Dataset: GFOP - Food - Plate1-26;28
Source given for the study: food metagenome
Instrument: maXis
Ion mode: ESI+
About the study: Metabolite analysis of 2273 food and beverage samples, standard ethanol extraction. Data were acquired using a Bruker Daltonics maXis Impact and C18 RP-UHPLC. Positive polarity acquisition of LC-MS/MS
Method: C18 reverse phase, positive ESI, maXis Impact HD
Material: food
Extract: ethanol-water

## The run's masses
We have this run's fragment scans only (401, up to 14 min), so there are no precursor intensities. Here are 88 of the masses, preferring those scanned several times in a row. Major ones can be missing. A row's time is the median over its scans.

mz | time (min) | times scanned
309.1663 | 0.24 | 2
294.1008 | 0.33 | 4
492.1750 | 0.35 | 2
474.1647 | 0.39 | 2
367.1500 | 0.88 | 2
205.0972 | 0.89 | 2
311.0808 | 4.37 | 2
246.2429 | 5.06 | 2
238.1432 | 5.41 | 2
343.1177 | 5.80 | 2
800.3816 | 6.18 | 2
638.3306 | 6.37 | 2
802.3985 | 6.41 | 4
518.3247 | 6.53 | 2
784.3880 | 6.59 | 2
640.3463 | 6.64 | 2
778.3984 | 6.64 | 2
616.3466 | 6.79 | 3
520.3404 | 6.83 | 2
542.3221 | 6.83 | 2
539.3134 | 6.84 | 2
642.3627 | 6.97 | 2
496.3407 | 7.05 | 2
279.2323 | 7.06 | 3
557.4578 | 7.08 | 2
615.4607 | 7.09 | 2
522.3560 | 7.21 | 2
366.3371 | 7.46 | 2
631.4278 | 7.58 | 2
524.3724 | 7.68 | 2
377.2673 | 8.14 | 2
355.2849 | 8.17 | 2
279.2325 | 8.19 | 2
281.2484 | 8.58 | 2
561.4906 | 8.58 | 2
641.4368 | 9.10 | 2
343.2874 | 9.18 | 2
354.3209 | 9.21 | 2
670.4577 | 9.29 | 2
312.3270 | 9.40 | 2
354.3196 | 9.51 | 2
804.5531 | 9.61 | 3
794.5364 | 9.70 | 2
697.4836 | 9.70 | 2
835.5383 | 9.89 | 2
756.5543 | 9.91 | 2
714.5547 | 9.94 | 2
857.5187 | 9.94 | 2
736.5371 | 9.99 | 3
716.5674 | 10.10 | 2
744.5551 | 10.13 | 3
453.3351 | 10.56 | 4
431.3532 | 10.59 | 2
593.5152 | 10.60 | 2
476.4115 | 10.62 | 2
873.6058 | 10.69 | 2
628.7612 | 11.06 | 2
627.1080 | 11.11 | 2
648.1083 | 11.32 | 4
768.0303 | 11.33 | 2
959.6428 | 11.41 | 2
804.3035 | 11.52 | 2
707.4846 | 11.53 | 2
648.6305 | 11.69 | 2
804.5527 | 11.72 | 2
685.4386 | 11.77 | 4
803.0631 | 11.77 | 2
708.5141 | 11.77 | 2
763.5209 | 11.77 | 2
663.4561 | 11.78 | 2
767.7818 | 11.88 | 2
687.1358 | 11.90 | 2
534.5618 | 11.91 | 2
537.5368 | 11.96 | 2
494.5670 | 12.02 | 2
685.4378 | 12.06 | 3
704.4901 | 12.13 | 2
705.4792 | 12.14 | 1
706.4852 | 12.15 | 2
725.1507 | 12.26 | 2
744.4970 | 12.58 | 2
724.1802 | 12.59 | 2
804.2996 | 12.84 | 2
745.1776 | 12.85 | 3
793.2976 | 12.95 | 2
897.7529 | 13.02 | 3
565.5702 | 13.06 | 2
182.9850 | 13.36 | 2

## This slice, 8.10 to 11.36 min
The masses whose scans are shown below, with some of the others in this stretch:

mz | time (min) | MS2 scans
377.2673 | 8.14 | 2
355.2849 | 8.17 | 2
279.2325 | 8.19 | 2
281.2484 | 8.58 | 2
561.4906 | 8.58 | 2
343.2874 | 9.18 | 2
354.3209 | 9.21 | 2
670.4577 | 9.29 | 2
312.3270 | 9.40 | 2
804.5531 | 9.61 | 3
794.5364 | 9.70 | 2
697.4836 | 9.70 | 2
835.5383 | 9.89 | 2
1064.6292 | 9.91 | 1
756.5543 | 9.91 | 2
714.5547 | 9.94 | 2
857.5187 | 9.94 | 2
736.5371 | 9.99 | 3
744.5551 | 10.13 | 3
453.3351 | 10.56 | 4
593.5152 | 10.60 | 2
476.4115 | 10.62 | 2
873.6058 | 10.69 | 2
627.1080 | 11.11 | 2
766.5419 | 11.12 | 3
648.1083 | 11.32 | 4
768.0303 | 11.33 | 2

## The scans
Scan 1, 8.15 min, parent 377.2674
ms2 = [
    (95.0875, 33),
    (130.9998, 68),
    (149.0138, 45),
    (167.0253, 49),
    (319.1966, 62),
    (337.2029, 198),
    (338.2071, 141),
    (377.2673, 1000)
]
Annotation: Ion formula probably C21H38NaO4+. A better scan would help confirm this.

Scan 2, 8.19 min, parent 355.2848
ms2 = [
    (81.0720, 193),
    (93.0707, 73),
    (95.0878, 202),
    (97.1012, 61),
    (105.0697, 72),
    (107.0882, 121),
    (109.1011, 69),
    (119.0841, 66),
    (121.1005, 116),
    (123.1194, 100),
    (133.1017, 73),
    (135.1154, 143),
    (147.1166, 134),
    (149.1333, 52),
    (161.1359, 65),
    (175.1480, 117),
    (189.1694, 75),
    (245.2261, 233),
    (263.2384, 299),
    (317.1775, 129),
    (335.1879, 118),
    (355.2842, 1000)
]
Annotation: Ion C21H39O4+, likely [M+H]+ of C21H38O4; structure open.

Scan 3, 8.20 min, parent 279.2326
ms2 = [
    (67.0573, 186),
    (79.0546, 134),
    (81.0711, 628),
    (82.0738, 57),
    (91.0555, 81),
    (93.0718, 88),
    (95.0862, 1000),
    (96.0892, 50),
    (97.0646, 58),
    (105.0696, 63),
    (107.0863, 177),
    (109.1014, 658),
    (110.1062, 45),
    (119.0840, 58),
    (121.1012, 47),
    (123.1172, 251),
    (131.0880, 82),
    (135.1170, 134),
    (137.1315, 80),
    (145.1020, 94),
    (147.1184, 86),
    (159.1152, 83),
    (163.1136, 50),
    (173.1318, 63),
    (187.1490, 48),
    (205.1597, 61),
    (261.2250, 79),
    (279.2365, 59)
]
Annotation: Probably FA 18:3, C18H30O2, as [M+H]+.
Assigned peaks:
- 79.0546: C6H7+
- 81.0711: C6H9+
- 95.0862: C7H11+
- 97.0646: C6H9O+
- 105.0696: C8H9+
- 107.0863: C8H11+
- 109.1014: C8H13+
- 121.1012: C9H13+
- 123.1172: C9H15+
- 135.1170: C10H15+
- 145.1020: C11H13+
- 205.1597: C14H21O+

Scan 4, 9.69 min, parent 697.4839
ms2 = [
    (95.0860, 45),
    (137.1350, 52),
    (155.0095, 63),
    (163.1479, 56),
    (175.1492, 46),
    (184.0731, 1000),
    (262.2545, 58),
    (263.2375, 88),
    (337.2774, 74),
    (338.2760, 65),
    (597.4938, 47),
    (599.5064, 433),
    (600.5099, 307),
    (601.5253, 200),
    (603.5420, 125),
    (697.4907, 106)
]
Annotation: Neutral losses: H3PO4 to 599.5064. Fragments with one fitting formula: 163.1479 C12H19+.

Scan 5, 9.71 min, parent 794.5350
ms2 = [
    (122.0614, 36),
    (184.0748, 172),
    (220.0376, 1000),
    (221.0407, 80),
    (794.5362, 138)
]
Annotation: A weak lead: PC 34:3;O, C42H78NO9P, [M+Na]+. This ion alone may not settle the call.

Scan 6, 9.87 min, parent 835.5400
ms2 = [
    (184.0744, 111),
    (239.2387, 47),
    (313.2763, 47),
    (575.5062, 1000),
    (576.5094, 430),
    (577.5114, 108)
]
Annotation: A weak lead: PI 34:2, C43H79O13P, [M+H]+.
Assigned peaks:
- 239.2387: C16H31O+
- 313.2763: C19H37O3+
- 575.5062: C37H67O4+

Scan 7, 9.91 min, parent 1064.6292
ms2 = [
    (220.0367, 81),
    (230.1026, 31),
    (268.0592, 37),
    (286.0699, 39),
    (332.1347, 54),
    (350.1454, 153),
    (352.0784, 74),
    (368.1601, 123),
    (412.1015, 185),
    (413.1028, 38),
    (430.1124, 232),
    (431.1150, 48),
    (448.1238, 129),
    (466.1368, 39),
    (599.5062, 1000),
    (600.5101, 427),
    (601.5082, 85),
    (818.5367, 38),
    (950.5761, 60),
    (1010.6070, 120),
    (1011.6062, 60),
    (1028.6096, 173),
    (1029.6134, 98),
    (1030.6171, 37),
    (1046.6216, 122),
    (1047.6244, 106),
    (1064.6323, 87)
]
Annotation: Neutral losses: H2O to 1046.6216, 2 H2O to 1028.6096.

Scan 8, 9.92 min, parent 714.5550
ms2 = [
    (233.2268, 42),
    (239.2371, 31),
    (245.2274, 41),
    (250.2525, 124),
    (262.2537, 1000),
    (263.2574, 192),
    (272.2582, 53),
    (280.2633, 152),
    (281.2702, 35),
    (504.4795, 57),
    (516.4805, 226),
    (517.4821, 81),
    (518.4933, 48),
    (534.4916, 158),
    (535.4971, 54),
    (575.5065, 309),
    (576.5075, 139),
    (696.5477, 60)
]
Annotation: A weak lead: HexCer 34:2;O3, C40H75NO9, [M+H]+.
Assigned peaks:
- 233.2268: C17H29+
- 245.2274: C18H29+
- 250.2525: C17H32N+
- 262.2537: C18H32N+
- 272.2582: C16H34NO2+
- 280.2633: C18H34NO+
- 504.4795: C33H62NO2+
- 516.4805: C34H62NO2+
- 518.4933: C34H64NO2+
- 534.4916: C34H64NO3+
- 575.5065: C37H67O4+

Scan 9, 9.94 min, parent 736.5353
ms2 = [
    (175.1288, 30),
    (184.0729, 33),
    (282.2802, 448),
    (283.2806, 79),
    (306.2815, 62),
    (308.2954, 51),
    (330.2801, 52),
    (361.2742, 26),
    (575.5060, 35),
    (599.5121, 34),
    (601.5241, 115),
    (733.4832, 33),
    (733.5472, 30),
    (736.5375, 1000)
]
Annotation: Appears at about the same time as scan 8, and together they fit one molecule, C40H75NO9, as [M+H]+ there and [M+Na]+ here. Without that clue: Ion formula probably C42H74NO9+. A better scan would help confirm this.
Assigned peaks:
- 282.2802: C18H36NO+
- 306.2815: C20H36NO+
- 308.2954: C20H38NO+
- 330.2801: C22H36NO+
- 361.2742: C23H37O3+
- 575.5060: C37H67O4+
- 601.5241: C39H69O4+
- 736.5375: C42H74NO9+ precursor

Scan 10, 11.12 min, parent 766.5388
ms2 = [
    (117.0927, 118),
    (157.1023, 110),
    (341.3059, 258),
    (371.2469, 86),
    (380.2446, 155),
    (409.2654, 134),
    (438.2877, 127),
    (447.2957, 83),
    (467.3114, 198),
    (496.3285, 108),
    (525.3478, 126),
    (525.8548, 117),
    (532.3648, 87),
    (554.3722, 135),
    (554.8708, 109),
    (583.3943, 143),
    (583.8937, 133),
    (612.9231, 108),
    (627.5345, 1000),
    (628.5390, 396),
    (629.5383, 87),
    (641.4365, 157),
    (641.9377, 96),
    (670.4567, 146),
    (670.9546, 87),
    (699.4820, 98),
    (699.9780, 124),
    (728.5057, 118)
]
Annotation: Ion formula probably C43H77NO8P+.
Assigned peaks:
- 157.1023: C12H13+
- 341.3059: C21H41O3+
- 380.2446: C21H34NO5+
- 627.5345: C41H71O4+
- 670.4567: C37H67O8P+•

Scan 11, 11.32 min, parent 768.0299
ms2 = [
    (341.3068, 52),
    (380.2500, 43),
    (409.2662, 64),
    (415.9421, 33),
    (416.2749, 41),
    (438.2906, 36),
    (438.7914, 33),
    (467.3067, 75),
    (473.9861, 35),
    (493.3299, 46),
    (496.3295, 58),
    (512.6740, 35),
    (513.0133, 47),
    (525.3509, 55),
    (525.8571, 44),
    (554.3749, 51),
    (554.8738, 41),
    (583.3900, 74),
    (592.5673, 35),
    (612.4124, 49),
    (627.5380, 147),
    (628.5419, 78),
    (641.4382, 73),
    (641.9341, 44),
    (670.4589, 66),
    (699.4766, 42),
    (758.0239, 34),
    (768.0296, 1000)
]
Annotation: Unassigned.

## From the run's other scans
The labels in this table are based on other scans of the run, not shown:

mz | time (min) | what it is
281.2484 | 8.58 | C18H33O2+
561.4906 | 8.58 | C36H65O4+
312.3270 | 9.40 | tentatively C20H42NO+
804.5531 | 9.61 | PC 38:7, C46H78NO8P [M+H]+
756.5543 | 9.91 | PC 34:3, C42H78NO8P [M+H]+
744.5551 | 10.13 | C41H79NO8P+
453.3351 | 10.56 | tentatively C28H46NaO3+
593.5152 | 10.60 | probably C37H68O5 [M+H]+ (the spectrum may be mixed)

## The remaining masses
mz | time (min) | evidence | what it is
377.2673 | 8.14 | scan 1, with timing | probably [M+Na]+ of the molecule that gives 355.2849 (C21H38O4)
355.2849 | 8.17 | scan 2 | probably C21H38O4 [M+H]+
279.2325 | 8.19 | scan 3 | likely FA 18:3, C18H30O2 [M+H]+
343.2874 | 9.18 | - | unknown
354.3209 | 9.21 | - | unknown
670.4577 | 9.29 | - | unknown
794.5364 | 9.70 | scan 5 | tentatively PC 34:3;O, C42H78NO9P [M+Na]+
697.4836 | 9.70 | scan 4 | unknown
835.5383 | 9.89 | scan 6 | tentatively PI 34:2, C43H79O13P [M+H]+
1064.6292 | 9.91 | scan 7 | unknown
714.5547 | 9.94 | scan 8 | tentatively HexCer 34:2;O3, C40H75NO9 [M+H]+
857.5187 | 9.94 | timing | probably [M+Na]+ of the molecule that gives 835.5383 (tentatively PI 34:2)
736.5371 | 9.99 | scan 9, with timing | tentatively C42H74NO9+, though it may just be [M+Na]+ of the molecule that gives 714.5547 (tentatively HexCer 34:2;O3)
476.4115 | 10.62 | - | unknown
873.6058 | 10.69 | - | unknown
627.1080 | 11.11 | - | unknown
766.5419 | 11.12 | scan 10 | tentatively C43H77NO8P+
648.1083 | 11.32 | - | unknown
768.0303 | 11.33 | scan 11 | unknown

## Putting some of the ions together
- At 8.17 min, 2 masses probably come from one molecule, C21H38O4: 355.2849 [M+H]+ and 377.2673 [M+Na]+.
- At 9.89 min, 2 masses probably come from one molecule, tentatively PI 34:2 (C43H79O13P): 835.5383 [M+H]+ and 857.5187 [M+Na]+.